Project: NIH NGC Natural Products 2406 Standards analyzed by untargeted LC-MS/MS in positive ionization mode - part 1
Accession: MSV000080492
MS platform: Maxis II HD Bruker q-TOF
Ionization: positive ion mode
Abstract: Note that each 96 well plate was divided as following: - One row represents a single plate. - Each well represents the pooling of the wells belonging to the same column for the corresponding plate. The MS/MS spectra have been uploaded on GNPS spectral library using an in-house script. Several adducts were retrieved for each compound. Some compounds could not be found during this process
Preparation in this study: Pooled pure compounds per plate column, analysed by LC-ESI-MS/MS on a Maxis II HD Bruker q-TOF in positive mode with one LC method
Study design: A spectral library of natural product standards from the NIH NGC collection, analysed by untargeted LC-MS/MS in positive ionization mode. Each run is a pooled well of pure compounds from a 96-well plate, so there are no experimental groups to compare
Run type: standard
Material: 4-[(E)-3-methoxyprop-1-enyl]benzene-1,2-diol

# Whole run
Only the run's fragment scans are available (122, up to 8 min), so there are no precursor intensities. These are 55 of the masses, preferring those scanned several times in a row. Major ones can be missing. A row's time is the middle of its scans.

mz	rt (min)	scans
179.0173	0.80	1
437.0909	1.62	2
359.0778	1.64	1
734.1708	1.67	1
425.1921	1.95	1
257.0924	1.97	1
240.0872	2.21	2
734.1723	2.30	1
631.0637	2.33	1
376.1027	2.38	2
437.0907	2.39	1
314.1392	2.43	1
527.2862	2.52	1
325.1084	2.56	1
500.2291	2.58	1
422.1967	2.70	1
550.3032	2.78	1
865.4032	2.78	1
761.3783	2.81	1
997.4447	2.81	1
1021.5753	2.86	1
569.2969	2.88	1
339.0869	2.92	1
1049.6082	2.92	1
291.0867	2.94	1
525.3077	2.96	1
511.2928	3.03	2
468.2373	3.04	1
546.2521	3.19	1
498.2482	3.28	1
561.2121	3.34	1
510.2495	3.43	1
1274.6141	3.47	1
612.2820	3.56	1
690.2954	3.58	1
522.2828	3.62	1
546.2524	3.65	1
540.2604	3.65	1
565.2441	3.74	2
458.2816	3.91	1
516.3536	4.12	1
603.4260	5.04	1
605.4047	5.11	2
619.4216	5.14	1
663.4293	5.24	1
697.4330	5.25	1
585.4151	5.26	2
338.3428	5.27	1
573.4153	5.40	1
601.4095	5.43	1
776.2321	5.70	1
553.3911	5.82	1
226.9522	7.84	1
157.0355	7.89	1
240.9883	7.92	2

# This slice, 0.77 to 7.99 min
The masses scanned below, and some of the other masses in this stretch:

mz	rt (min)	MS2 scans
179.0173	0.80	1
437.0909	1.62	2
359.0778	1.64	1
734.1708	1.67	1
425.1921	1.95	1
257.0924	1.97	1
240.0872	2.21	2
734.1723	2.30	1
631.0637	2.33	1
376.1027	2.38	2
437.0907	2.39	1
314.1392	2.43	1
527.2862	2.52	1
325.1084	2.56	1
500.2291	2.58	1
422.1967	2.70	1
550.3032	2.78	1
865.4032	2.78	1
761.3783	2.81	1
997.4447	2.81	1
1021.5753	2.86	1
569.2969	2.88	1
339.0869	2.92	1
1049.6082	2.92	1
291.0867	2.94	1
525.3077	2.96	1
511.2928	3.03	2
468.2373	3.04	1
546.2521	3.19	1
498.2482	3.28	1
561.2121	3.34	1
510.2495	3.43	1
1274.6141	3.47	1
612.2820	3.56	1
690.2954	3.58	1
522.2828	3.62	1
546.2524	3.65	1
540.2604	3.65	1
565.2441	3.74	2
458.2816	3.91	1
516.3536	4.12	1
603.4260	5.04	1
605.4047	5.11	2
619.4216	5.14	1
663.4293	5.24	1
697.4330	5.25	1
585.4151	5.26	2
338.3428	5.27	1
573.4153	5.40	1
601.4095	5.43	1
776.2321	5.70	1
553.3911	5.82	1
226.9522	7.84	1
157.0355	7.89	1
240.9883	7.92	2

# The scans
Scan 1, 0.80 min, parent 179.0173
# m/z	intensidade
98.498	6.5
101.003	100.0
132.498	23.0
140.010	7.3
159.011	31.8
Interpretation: Tentative composition C4H12NaO2S2+. This scan alone may not settle the call. (p = 0.68).
Fragment ions:
- 101.003: C2H6NaOS+ (loss of C2H6OS)

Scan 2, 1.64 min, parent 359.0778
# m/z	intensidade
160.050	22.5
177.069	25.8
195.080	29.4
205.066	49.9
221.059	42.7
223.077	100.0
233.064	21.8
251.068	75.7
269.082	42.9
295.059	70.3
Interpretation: Tentatively O=C(O)C=Cc1ccc2c(c1)OC(C(=O)O)C(c1ccc(O)c(O)c1)O2 or a related isomer (C18H14O8, [M+H]+). (p = 0.57).
Structure candidates for C18H14O8 [M+H]+, most likely first:
- O=C(O)C=Cc1ccc2c(c1)OC(C(=O)O)C(c1ccc(O)c(O)c1)O2 0.21
- O=C(O)C1=Cc2ccc(O)c(O)c2C(C(=O)O)C1c1ccc(O)c(O)c1 0.07
- Phellinsin A, O=C1OC(c2ccc(O)c(O)c2)C(C(=O)O)C1=Cc1ccc(O)c(O)c1 0.07
- O=C(O)C=Cc1ccc(O)c(O)c1C(=Cc1ccc(O)c(O)c1)C(=O)O 0.05
- O=C(O)C1=Cc2cc(O)c(O)cc2C(c2ccc(O)c(O)c2)C1C(=O)O 0.05
- not listed 0.55
Fragment ions:
- 177.069: C14H9+
- 195.080: C14H11O+
- 205.066: C15H9O+
- 221.059: C15H9O2+
- 223.077: C15H11O2+
- 251.068: C16H11O3+
- 269.082: C16H13O4+ (loss of C2H2O4)
- 295.059: C17H11O5+ (loss of CH2O2 + H2O)

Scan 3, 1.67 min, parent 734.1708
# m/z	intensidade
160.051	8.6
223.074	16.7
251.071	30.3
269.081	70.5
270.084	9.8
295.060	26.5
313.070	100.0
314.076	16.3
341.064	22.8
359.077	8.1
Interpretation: Tentatively O=C(O)C=Cc1ccc2c(c1)OC(C(=O)O)C(c1ccc(O)c(O)c1)O2 or a related isomer (C18H14O8, [2M+NH4]+). Another ion of the same compound would help confirm this. (p = 0.52).
Fragment ions:
- 223.074: C15H11O2+
- 251.071: C16H11O3+
- 269.081: C16H13O4+
- 295.060: C17H11O5+
- 313.070: C17H13O6+
- 341.064: C18H13O7+
- 359.077: C18H15O8+

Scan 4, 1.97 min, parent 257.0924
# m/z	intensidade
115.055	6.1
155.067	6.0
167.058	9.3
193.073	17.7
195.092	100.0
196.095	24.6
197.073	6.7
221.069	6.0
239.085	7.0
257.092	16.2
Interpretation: Ion C14H13N2O3+, likely [M+H]+ of C14H12N2O3; structure open. (p = 0.77).
Structure candidates for C14H12N2O3 [M+H]+, most likely first:
- 1-(9H-pyrido[3,4-b]indol-1-yl)ethyl hydrogen carbonate, CC(OC(=O)O)c1nccc2c1[nH]c1ccccc12 0.34
- dichotomine A, CC(O)c1nc(C(=O)O)cc2c1[nH]c1ccccc12 0.17
- 2-hydroxy-3-(9H-pyrido[3,4-b]indol-1-yl)propanoic acid, O=C(O)C(O)Cc1nccc2c1[nH]c1ccccc12 0.06
- not listed 0.43
Fragment ions:
- 115.055: C9H7+
- 195.092: C13H11N2+ (loss of CH2O3)
- 197.073: C12H9N2O+ (loss of C2H4O2)
- 221.069: C14H9N2O+ (loss of 2 H2O)
- 257.092: precursor

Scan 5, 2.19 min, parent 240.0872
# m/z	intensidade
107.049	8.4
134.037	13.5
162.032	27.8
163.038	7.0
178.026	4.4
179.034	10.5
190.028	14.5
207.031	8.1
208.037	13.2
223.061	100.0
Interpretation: Tentatively Isofraxidin, COc1cc2ccc(=O)oc2c(OC)c1O or a related isomer (C11H10O5, [M+NH4]+). (p = 0.58).
Fragment ions:
- 107.049: C7H7O+
- 179.034: C9H7O4+ (loss of C2H7NO)
- 223.061: C11H11O5+ (loss of NH3)

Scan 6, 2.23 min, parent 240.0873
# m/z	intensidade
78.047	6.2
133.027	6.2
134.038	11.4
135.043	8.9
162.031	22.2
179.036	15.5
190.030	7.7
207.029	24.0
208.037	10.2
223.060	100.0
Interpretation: Tentatively Isofraxidin, COc1cc2ccc(=O)oc2c(OC)c1O or a related isomer (C11H10O5, [M+NH4]+). (p = 0.57). Likely class: Coumarins and derivatives.
Fragment ions:
- 133.027: C8H5O2+
- 135.043: C8H7O2+
- 179.036: C9H7O4+ (loss of C2H7NO)
- 223.060: C11H11O5+ (loss of NH3)

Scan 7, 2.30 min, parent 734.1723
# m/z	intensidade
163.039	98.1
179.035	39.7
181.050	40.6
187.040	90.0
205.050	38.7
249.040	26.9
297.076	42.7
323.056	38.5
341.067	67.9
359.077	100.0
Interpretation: [2M+NH4]+ of C18H14O8; probably O=C(O)C=Cc1ccc2c(c1)OC(C(=O)O)C(c1ccc(O)c(O)c1)O2 or a near isomer. Another ion of the same compound would help confirm this. (p = 0.74).
Fragment ions:
- 163.039: C9H7O3+
- 179.035: C9H7O4+
- 181.050: C9H9O4+
- 187.040: C11H7O3+
- 205.050: C11H9O4+
- 249.040: C12H9O6+
- 297.076: C17H13O5+
- 323.056: C18H11O6+
- 341.067: C18H13O7+
- 359.077: C18H15O8+

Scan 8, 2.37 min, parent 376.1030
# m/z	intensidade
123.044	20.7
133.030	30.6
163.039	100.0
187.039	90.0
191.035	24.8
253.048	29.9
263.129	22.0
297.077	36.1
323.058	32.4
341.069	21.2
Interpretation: Elutes with scan 7, and together they fit one molecule, C18H14O8, as [2M+NH4]+ there and [M+NH4]+ here. [M+NH4]+ of C18H14O8; probably O=C(O)C=Cc1ccc2c(c1)OC(C(=O)O)C(c1ccc(O)c(O)c1)O2 or a near isomer. (p = 0.88). Likely class: Benzodioxanes.
Structure candidates for C18H14O8 [M+NH4]+, most likely first:
- O=C(O)C=Cc1ccc2c(c1)OC(C(=O)O)C(c1ccc(O)c(O)c1)O2 0.21
- O=C(O)C=Cc1ccc2c(c1)OC(c1cc(O)cc(O)c1)C(C(=O)O)O2 0.11
- O=C(O)C=Cc1ccc2c(c1)OC(C(=O)O)C(c1cc(O)cc(O)c1)O2 0.07
- not listed 0.61
Fragment ions:
- 123.044: C7H7O2+
- 133.030: C8H5O2+
- 163.039: C9H7O3+
- 187.039: C11H7O3+
- 191.035: C10H7O4+
- 253.048: C15H9O4+
- 297.077: C17H13O5+ (loss of CH5NO3)
- 323.058: C18H11O6+ (loss of 2 H2O + NH3)
- 341.069: C18H13O7+ (loss of H2O + NH3)

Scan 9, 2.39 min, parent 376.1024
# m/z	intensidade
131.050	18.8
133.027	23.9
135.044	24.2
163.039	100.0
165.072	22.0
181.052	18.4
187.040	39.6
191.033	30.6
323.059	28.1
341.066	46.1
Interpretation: Comes out with scan 7, and the two masses fit one molecule, C18H14O8, as [2M+NH4]+ there and [M+NH4]+ here. [M+NH4]+ of C18H14O8; probably O=C(O)C=Cc1ccc2c(c1)OC(C(=O)O)C(c1ccc(O)c(O)c1)O2 or a near isomer. (p = 0.84).
Structure candidates for C18H14O8 [M+NH4]+, most likely first:
- O=C(O)C=Cc1ccc2c(c1)OC(C(=O)O)C(c1ccc(O)c(O)c1)O2 0.20
- O=C(O)C=Cc1ccc2c(c1)OC(C(=O)O)C(c1cc(O)cc(O)c1)O2 0.11
- O=C(O)C=Cc1ccc2c(c1)OC(c1cc(O)cc(O)c1)C(C(=O)O)O2 0.10
- O=C(O)C=Cc1cc(O)c2c(c1)C(c1ccc(O)c(O)c1)C(C(=O)O)O2 0.05
- O=C(O)C=Cc1ccc2c(c1)OC(c1ccc(O)c(O)c1)C(C(=O)O)O2 (in silico) 0.04
- not listed 0.50
Fragment ions:
- 131.050: C9H7O+
- 133.027: C8H5O2+
- 135.044: C8H7O2+
- 163.039: C9H7O3+
- 187.040: C11H7O3+
- 191.033: C10H7O4+
- 323.059: C18H11O6+ (loss of 2 H2O + NH3)
- 341.066: C18H13O7+ (loss of H2O + NH3)

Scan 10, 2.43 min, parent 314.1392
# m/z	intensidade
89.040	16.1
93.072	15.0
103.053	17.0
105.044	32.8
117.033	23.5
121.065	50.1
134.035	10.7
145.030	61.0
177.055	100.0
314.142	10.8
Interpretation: Likely feruloyltyramine, COc1cc(C=CC(=O)NCCc2ccc(O)cc2)ccc1O (C18H19NO4, [M+H]+). (p = 0.88).
Structure candidates for C18H19NO4 [M+H]+, most likely first:
- feruloyltyramine, COc1cc(C=CC(=O)NCCc2ccc(O)cc2)ccc1O 0.88
- not listed 0.12
Fragment ions:
- 89.040: C7H5+
- 103.053: C8H7+
- 117.033: C8H5O+
- 121.065: C8H9O+
- 145.030: C9H5O2+
- 177.055: C10H9O3+ feruloyl acylium
- 314.142: precursor

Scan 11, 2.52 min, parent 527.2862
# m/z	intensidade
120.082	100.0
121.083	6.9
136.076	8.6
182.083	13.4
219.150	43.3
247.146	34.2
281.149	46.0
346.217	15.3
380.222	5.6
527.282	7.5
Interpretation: Tentatively Bilaid B, CC(C)C(NC(=O)C(N)Cc1ccccc1)C(=O)NC(C(=O)NC(Cc1ccc(O)cc1)C(=O)O)C(C)C or a related isomer (C28H38N4O6, [M+H]+). (p = 0.61). Likely class: Carboxylic acids and derivatives.
Fragment ions:
- 120.082: C8H10N+
- 136.076: C8H10NO+
- 182.083: C9H12NO3+
- 219.150: C13H19N2O+
- 281.149: C14H21N2O4+
- 346.217: C24H28NO+
- 527.282: precursor

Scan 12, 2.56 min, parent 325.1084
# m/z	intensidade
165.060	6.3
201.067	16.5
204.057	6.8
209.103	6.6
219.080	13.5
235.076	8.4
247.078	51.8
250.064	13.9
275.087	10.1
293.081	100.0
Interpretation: Tentative composition C19H17O5+. (p = 0.54).
Fragment ions:
- 219.080: C16H11O+
- 235.076: C16H11O2+ (loss of C3H6O3)
- 247.078: C17H11O2+ (loss of C2H6O3)
- 293.081: C18H13O4+ (loss of CH4O)

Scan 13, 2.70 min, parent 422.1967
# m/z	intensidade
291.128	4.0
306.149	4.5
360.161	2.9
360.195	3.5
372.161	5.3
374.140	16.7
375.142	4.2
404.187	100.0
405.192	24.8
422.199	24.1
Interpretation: Ion C25H28NO5+, likely [M+H]+ of C25H27NO5; structure open. (p = 0.77).
Fragment ions:
- 306.149: C20H20NO2+
- 372.161: C24H22NO3+
- 374.140: C23H20NO4+
- 404.187: C25H26NO4+ (loss of H2O)
- 422.199: precursor

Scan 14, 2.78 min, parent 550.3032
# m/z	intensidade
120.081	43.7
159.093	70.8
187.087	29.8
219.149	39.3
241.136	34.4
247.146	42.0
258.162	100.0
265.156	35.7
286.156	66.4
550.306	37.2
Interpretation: Tentatively Psegynamide A, CC(C)C(NC(=O)C(N)Cc1c[nH]c2ccccc12)C(=O)NC(C(=O)NC(Cc1ccccc1)C(=O)O)C(C)C or a related isomer (C30H39N5O5, [M+H]+). (p = 0.51). Likely class: Polypeptides.
Fragment ions:
- 120.081: C8H10N+
- 159.093: C10H11N2+
- 187.087: C11H11N2O+
- 219.149: C13H19N2O+
- 241.136: C15H17N2O+
- 258.162: C15H20N3O+
- 265.156: C14H21N2O3+
- 550.306: precursor

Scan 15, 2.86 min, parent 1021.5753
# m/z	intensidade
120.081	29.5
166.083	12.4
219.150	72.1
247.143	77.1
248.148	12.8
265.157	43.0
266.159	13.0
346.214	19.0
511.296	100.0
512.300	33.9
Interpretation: Tentative composition C56H77N8O10+. Another ion of the same compound would help confirm this. (p = 0.69).
Fragment ions:
- 120.081: C8H10N+
- 219.150: C13H19N2O+

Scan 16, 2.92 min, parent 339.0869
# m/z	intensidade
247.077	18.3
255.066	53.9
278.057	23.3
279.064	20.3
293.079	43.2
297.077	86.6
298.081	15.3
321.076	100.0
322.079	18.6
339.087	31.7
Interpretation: [M+H]+ of C19H14O6; probably Rabelomycin, CC1(O)CC(=O)c2c(cc(O)c3c2C(=O)c2cccc(O)c2C3=O)C1 or a near isomer. (p = 0.88). Likely class: Angucyclines.
Structure candidates for C19H14O6 [M+H]+, most likely first:
- Rabelomycin, CC1(O)CC(=O)c2c(cc(O)c3c2C(=O)c2cccc(O)c2C3=O)C1 0.32
- 1-acetyl-4,5-dihydroxy-2-(2-oxopropyl)anthracene-9,10-dione, CC(=O)Cc1cc(O)c2c(c1C(C)=O)C(=O)c1cccc(O)c1C2=O 0.04
- not listed 0.64
Fragment ions:
- 247.077: C17H11O2+ (loss of C2H4O4)
- 255.066: C15H11O4+ (loss of C4H4O2)
- 279.064: C17H11O4+ (loss of C2H4O2)
- 293.079: C18H13O4+ (loss of CH2O2)
- 297.077: C17H13O5+ (loss of C2H2O)
- 321.076: C19H13O5+ (loss of H2O)
- 339.087: precursor

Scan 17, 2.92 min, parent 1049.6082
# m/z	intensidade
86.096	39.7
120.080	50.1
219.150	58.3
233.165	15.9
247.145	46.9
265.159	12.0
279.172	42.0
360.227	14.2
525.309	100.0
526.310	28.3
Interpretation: Ion C58H81N8O10+, likely [2M+H]+ of C29H40N4O5; structure open. Another ion of the same compound would help confirm this. (p = 0.77).
Fragment ions:
- 86.096: C5H12N+
- 120.080: C8H10N+
- 219.150: C13H19N2O+
- 233.165: C14H21N2O+

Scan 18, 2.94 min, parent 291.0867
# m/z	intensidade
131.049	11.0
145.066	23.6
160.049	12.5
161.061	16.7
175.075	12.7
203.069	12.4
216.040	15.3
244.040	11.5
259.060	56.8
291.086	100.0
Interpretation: Composition C15H15O6+; not identified further. (p = 0.95).
Structure candidates for C15H14O6 [M+H]+, most likely first:
- Plumericin, CC=C1C(=O)OC23C=CC4C(C(=O)OC)=COC(OC12)C43 0.07
- 2,8-Dihydroxy-3,4,7-trimethoxydibenzofuran, COc1cc2oc3c(OC)c(OC)c(O)cc3c2cc1O 0.04
- not listed 0.89
Fragment ions:
- 131.049: C9H7O+
- 145.066: C10H9O+
- 161.061: C10H9O2+
- 175.075: C11H11O2+
- 203.069: C12H11O3+ (loss of C3H4O3)
- 259.060: C14H11O5+ (loss of CH4O)
- 291.086: precursor

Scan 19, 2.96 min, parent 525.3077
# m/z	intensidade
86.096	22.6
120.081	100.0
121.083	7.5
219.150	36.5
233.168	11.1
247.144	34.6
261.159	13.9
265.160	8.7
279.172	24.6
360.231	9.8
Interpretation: Elutes with scan 17, and the two masses fit one molecule, C29H40N4O5, as [2M+H]+ there and [M+H]+ here. The ion is then C29H41N4O5+.
Structure candidates for C29H40N4O5 [M+H]+, most likely first:
- CC(C)CC(NC(=O)C(NC(=O)C(N)Cc1ccccc1)C(C)C)C(=O)NC(Cc1ccccc1)C(=O)O (in silico) 0.18
- CCC(C)C(NC(=O)C(NC(=O)C(N)Cc1ccccc1)C(C)C)C(=O)NC(Cc1ccccc1)C(=O)O (in silico) 0.05
- not listed 0.77
Fragment ions:
- 86.096: C5H12N+
- 120.081: C8H10N+
- 219.150: C13H19N2O+
- 247.144: C14H19N2O2+
- 261.159: C15H21N2O2+
- 265.160: C19H21O+

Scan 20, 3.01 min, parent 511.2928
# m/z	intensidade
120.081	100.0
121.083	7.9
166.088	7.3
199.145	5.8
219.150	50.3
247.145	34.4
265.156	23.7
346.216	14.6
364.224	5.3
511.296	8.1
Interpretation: Tentatively Bilaid A, CC(C)C(NC(=O)C(N)Cc1ccccc1)C(=O)NC(C(=O)NC(Cc1ccccc1)C(=O)O)C(C)C or a related isomer (C28H38N4O5, [M+H]+). (p = 0.69).
Fragment ions:
- 120.081: C8H10N+
- 166.088: C9H12NO2+
- 199.145: C10H19N2O2+
- 219.150: C13H19N2O+
- 247.145: C14H19N2O2+
- 511.296: precursor

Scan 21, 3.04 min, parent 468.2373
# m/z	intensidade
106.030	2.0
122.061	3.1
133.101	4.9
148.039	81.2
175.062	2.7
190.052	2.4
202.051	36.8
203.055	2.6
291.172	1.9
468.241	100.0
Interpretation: Composition C27H34NO6+; not identified further. (p = 1.00).
Fragment ions:
- 133.101: C10H13+
- 148.039: C8H6NO2+
- 202.051: C11H8NO3+
- 468.241: precursor

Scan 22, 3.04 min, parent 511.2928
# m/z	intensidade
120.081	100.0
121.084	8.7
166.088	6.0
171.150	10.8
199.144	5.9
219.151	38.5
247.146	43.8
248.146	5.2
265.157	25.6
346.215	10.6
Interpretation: Tentatively Bilaid A, CC(C)C(NC(=O)C(N)Cc1ccccc1)C(=O)NC(C(=O)NC(Cc1ccccc1)C(=O)O)C(C)C or a related isomer (C28H38N4O5, [M+H]+). (p = 0.69).
Fragment ions:
- 120.081: C8H10N+
- 171.150: C9H19N2O+
- 199.144: C10H19N2O2+
- 219.151: C13H19N2O+
- 248.146: C18H18N+

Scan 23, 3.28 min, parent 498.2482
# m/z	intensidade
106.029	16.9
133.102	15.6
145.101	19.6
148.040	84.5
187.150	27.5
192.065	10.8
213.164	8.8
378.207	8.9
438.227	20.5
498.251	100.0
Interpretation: Ion C28H36NO7+, likely [M+H]+ of C28H35NO7; structure open. (p = 0.79).
Fragment ions:
- 106.029: C6H4NO+
- 133.102: C10H13+
- 145.101: C11H13+
- 148.040: C8H6NO2+
- 187.150: C14H19+
- 192.065: C10H10NO3+
- 213.164: C16H21+
- 378.207: C24H28NO3+
- 438.227: C26H32NO5+ (loss of C2H4O2)
- 498.251: precursor

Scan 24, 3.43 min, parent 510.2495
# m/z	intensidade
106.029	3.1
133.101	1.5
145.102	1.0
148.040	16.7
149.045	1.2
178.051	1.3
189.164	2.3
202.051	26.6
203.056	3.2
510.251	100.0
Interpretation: Ion C29H36NO7+, likely [M+H]+ of C29H35NO7; structure open. (p = 0.99).
Fragment ions:
- 106.029: C6H4NO+
- 133.101: C10H13+
- 148.040: C8H6NO2+
- 178.051: C9H8NO3+
- 189.164: C14H21+
- 202.051: C11H8NO3+
- 510.251: precursor

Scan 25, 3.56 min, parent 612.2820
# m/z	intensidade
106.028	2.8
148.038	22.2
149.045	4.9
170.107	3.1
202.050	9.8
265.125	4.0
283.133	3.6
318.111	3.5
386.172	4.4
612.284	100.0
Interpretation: Tentatively CCCC(=O)OC1CC2C(C)(COC(C)=O)C(OC(C)=O)CCC2(C)C2C(O)c3c(cc(-c4cccnc4)oc3=O)OC12C or a related isomer (C33H41NO10, [M+H]+). (p = 0.51).
Structure candidates for C33H41NO10 [M+H]+, most likely first:
- CCCC(=O)OC1CC2C(C)(COC(C)=O)C(OC(C)=O)CCC2(C)C2C(O)c3c(cc(-c4cccnc4)oc3=O)OC12C 0.10
- CCCC(=O)OCC1(C)C(OC(C)=O)CCC2(C)C1CC(OC(C)=O)C1(C)Oc3cc(-c4cccnc4)oc(=O)c3C(O)C21 0.06
- CC(=O)OCC1(C)C(OC(=O)C(C)C)CCC2(C)C1CC(OC(C)=O)C1(C)Oc3cc(-c4cccnc4)oc(=O)c3C(O)C21 0.06
- CC(=O)OCC1(C)C(OC(C)=O)CCC2(C)C1CC(OC(=O)C(C)C)C1(C)Oc3cc(-c4cccnc4)oc(=O)c3C(O)C21 0.05
- CCCC(=O)OC1CCC2(C)C(CC(OC(C)=O)C3(C)Oc4cc(-c5cccnc5)oc(=O)c4C(O)C23)C1(C)COC(C)=O 0.05
- not listed 0.68
Fragment ions:
- 106.028: C6H4NO+
- 148.038: C8H6NO2+
- 149.045: C5H9O5+
- 202.050: C11H8NO3+
- 265.125: C18H17O2+
- 283.133: C18H19O3+
- 318.111: C20H16NO3+
- 612.284: precursor

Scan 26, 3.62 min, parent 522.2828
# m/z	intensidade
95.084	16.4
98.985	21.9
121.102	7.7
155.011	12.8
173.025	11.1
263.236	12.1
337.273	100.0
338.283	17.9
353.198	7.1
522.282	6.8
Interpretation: A weak lead: LPS 18:2, C24H44NO9P, [M+H]+. (p = 0.63).
Fragment ions:
- 95.084: C7H11+
- 98.985: H4O4P+
- 121.102: C9H13+
- 263.236: C18H31O+
- 337.273: C21H37O3+
- 338.283: C17H41NO3P+
- 353.198: C19H29O6+
- 522.282: precursor

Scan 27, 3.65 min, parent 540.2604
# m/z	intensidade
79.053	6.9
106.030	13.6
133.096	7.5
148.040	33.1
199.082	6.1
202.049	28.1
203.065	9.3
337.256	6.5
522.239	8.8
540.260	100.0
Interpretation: Composition C30H38NO8+; not identified further. (p = 0.93). Likely class: Steroids and steroid derivatives.
Structure candidates for C30H37NO8 [M+H]+, most likely first:
- Pyripyropene Q, CCC(=O)OCC1(C)C(OC(C)=O)CCC2(C)C3C(O)c4c(cc(-c5cccnc5)oc4=O)OC3(C)CCC12 0.16
- CC(=O)OC1CC2C3(C)COC(C)(C)OC3CCC2(C)C2C(O)c3c(cc(-c4cccnc4)oc3=O)OC12C 0.10
- COCC1(C)C(OC(=O)C2CC2)CCC2(C)C1CC(O)C1(C)Oc3cc(-c4cccnc4)oc(=O)c3C(O)C21 0.07
- CC(=O)OCC1(C)C(OC(C)=O)CCC2(C)C1CC(C)C1(C)Oc3cc(-c4cccnc4)oc(=O)c3C(O)C21 0.06
- CC(=O)OCC1(C)C(C)CCC2(C)C1CC(OC(C)=O)C1(C)Oc3cc(-c4cccnc4)oc(=O)c3C(O)C21 0.05
- not listed 0.56
Fragment ions:
- 79.053: C6H7+
- 106.030: C6H4NO+
- 148.040: C8H6NO2+
- 199.082: C6H15O7+
- 202.049: C11H8NO3+
- 337.256: C24H33O+
- 540.260: precursor

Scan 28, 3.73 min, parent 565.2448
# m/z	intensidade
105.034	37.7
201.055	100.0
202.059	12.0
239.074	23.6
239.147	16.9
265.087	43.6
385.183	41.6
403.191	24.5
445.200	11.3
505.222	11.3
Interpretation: Composition C32H37O9+; not identified further. (p = 0.99).
Fragment ions:
- 105.034: C7H5O+
- 201.055: C12H9O3+
- 239.074: C8H15O8+
- 239.147: C10H23O6+
- 265.087: C17H13O3+
- 403.191: C26H27O4+
- 445.200: C28H29O5+
- 505.222: C30H33O7+ (loss of C2H4O2)

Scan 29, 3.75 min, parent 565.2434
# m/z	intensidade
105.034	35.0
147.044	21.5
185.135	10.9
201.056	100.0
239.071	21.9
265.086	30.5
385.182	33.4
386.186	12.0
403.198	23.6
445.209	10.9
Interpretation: Composition C32H37O9+; not identified further. (p = 0.99).
Fragment ions:
- 105.034: C7H5O+
- 147.044: C9H7O2+
- 201.056: C12H9O3+
- 239.071: C15H11O3+
- 265.086: C17H13O3+
- 385.182: C26H25O3+

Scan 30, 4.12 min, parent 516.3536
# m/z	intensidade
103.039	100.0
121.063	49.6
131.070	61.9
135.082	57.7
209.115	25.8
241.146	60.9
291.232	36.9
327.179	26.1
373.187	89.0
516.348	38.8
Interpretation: Composition C27H50NO8+; not identified further. (p = 0.98).
Fragment ions:
- 103.039: C4H7O3+
- 121.063: C8H9O+
- 131.070: C6H11O3+
- 135.082: C9H11O+
- 209.115: C12H17O3+
- 291.232: C19H31O2+
- 327.179: C17H27O6+
- 373.187: C18H29O8+
- 516.348: precursor

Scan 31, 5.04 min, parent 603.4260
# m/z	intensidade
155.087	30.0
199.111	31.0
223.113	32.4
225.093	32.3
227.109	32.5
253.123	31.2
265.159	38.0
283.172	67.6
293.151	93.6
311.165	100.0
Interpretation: Tentative composition C36H59O7+. (p = 0.56).
Structure candidates for C36H58O7 [M+H]+, most likely first:
- C=C1C(=O)C23C(OC(=O)CCCCCCCCCCCCCCC)C1CCC2C12COC3(O)C(O)C1C(C)(C)CCC2O 0.16
- not listed 0.84
Fragment ions:
- 155.087: C12H11+
- 199.111: C14H15O+
- 223.113: C16H15O+
- 225.093: C15H13O2+
- 227.109: C15H15O2+
- 253.123: C17H17O2+
- 265.159: C19H21O+
- 283.172: C19H23O2+
- 293.151: C20H21O2+
- 311.165: C20H23O3+

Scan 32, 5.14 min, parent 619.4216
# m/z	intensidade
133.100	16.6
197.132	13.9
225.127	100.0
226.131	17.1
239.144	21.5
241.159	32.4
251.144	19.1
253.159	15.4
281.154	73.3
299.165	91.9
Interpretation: Tentative composition C36H59O8+. (p = 0.52).
Fragment ions:
- 133.100: C10H13+
- 197.132: C15H17+
- 225.127: C16H17O+
- 239.144: C17H19O+
- 241.159: C17H21O+
- 251.144: C18H19O+
- 253.159: C18H21O+
- 281.154: C19H21O2+
- 299.165: C19H23O3+

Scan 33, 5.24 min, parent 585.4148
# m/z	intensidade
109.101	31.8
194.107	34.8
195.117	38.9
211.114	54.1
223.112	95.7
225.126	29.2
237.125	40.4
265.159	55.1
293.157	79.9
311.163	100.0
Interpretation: Tentative composition C36H57O6+. (p = 0.54).
Fragment ions:
- 109.101: C8H13+
- 195.117: C15H15+
- 223.112: C16H15O+
- 225.126: C16H17O+
- 237.125: C17H17O+
- 265.159: C19H21O+
- 293.157: C20H21O2+
- 311.163: C20H23O3+

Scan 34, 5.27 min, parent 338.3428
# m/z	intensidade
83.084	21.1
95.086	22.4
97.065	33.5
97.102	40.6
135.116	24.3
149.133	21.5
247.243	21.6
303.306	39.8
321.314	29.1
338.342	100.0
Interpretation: A weak lead: FA 22:1 amide, C22H43NO, [M+H]+. (p = 0.62).
Fragment ions:
- 83.084: C6H11+
- 95.086: C7H11+
- 97.065: C6H9O+
- 97.102: C7H13+
- 135.116: C10H15+
- 149.133: C11H17+
- 303.306: C22H39+ (loss of H2O + NH3)
- 321.314: C22H41O+ (loss of NH3)
- 338.342: precursor

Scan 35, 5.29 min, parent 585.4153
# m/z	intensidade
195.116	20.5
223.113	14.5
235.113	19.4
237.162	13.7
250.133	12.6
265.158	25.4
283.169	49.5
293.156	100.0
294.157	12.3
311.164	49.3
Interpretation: Tentative composition C36H57O6+. (p = 0.54).
Fragment ions:
- 195.116: C15H15+
- 223.113: C16H15O+
- 235.113: C17H15O+
- 237.162: C18H21+
- 265.158: C19H21O+
- 283.169: C19H23O2+
- 293.156: C20H21O2+
- 311.164: C20H23O3+

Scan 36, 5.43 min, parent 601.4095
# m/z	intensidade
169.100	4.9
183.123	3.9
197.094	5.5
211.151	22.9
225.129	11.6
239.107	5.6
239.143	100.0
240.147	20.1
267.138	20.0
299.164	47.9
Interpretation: Tentative composition C36H57O7+. (p = 0.52).
Fragment ions:
- 169.100: C13H13+
- 225.129: C16H17O+
- 239.107: C16H15O2+
- 239.143: C17H19O+
- 267.138: C18H19O2+
- 299.164: C19H23O3+

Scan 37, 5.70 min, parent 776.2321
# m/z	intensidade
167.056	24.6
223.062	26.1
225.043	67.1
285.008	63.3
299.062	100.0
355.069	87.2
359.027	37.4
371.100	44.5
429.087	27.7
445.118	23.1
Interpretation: Reads as siloxane background ion. This scan alone may not settle the call. (p = 0.91)

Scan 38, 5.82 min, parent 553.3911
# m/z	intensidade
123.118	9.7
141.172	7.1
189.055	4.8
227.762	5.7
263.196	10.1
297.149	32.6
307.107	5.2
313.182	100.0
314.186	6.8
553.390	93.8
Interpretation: Tentative composition C30H58NaO5S+. This scan alone may not settle the call. (p = 0.66).
Structure candidates for C30H58O5S [M+Na]+, most likely first:
- Didodecyl 3,3'-sulphinylbispropionate, CCCCCCCCCCCCOC(=O)CC[S+]([O-])CCC(=O)OCCCCCCCCCCCC 0.24
- not listed 0.76
Fragment ions:
- 123.118: C9H15+
- 263.196: C15H28NaO2+
- 553.390: precursor

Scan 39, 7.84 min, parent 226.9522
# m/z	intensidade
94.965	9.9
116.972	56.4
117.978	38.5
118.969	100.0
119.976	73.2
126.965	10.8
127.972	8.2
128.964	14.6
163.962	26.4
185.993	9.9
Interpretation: Reads as salt cluster ion. (p = 0.80)

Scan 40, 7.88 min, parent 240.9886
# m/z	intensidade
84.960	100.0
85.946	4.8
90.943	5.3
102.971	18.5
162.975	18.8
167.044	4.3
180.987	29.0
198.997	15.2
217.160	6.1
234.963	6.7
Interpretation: Reads as inorganic or metal-containing ion. (p = 0.80)

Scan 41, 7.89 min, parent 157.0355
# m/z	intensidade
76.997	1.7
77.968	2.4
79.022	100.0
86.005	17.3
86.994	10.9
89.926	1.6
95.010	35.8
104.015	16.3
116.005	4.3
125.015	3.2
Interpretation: Tentative composition C4H13O2S2+. This scan alone may not settle the call. (p = 0.88).
Fragment ions:
- 79.022: C2H7OS+ (loss of C2H6OS)

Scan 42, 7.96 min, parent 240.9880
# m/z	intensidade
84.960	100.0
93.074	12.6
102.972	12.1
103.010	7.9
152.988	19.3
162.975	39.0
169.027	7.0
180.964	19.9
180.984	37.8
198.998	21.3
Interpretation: Reads as inorganic or metal-containing ion. (p = 0.80)

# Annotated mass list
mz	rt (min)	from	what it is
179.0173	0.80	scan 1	tentatively C4H12NaO2S2+
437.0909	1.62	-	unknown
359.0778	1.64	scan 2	tentatively O=C(O)C=Cc1ccc2c(c1)OC(C(=O)O)C(c1ccc(O)c(O)c1)O2 or an isomer, C18H14O8 [M+H]+
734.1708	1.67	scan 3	tentatively O=C(O)C=Cc1ccc2c(c1)OC(C(=O)O)C(c1ccc(O)c(O)c1)O2 or an isomer, C18H14O8 [2M+NH4]+
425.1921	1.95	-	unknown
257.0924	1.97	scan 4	probably C14H12N2O3 [M+H]+
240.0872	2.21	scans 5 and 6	tentatively Isofraxidin or an isomer, C11H10O5 [M+NH4]+
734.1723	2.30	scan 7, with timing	probably [2M+NH4]+ of the molecule that gives 376.1027 (C18H14O8)
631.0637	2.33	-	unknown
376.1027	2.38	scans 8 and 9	likely O=C(O)C=Cc1ccc2c(c1)OC(C(=O)O)C(c1ccc(O)c(O)c1)O2 or an isomer, C18H14O8 [M+NH4]+
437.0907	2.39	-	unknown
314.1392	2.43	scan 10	likely feruloyltyramine, C18H19NO4 [M+H]+
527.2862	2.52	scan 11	tentatively Bilaid B or an isomer, C28H38N4O6 [M+H]+
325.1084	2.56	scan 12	tentatively C19H17O5+
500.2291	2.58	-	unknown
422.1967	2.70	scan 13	probably C25H27NO5 [M+H]+
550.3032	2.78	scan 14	tentatively Psegynamide A or an isomer, C30H39N5O5 [M+H]+
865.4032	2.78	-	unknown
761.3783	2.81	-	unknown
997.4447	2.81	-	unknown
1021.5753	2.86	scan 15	tentatively C56H77N8O10+
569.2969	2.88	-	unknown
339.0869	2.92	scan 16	likely Rabelomycin or an isomer, C19H14O6 [M+H]+
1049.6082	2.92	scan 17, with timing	probably [2M+H]+ of the molecule that gives 525.3077 (C29H40N4O5)
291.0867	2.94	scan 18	C15H15O6+
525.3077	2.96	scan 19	probably C29H40N4O5 [M+H]+
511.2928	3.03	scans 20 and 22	tentatively Bilaid A or an isomer, C28H38N4O5 [M+H]+
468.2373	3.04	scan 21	C27H34NO6+
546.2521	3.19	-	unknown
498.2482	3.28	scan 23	probably C28H35NO7 [M+H]+
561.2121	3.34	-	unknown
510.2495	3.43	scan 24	probably C29H35NO7 [M+H]+
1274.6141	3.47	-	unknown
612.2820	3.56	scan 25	tentatively CCCC(=O)OC1CC2C(C)(COC(C)=O)C(OC(C)=O)CCC2(C)C2C(O)c3c(cc(-c4cccnc4)oc3=O)OC12C or an isomer, C33H41NO10 [M+H]+
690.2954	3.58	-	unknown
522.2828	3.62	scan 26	tentatively LPS 18:2, C24H44NO9P [M+H]+
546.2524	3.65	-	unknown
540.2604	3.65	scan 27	C30H38NO8+
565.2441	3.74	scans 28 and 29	C32H37O9+
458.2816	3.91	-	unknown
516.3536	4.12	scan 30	C27H50NO8+
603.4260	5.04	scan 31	tentatively C36H59O7+
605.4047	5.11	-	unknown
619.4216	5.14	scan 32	tentatively C36H59O8+
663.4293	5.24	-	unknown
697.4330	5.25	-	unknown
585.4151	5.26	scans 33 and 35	tentatively C36H57O6+
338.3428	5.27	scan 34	tentatively FA 22:1 amide, C22H43NO [M+H]+, usually a lab contaminant
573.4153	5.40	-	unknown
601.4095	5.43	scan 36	tentatively C36H57O7+
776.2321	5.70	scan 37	probably a siloxane background ion
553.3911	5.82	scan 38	tentatively C30H58NaO5S+
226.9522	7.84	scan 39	probably a salt cluster ion
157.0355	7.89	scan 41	tentatively C4H13O2S2+
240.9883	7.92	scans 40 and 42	probably an inorganic or metal-containing ion

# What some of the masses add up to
- At 2.38 min, 2 masses probably come from one molecule, likely O=C(O)C=Cc1ccc2c(c1)OC(C(=O)O)C(c1ccc(O)c(O)c1)O2 or an isomer (C18H14O8): 376.1027 [M+NH4]+ and 734.1723 [2M+NH4]+.
- At 2.96 min, 2 masses probably come from one molecule, C29H40N4O5: 525.3077 [M+H]+ and 1049.6082 [2M+H]+.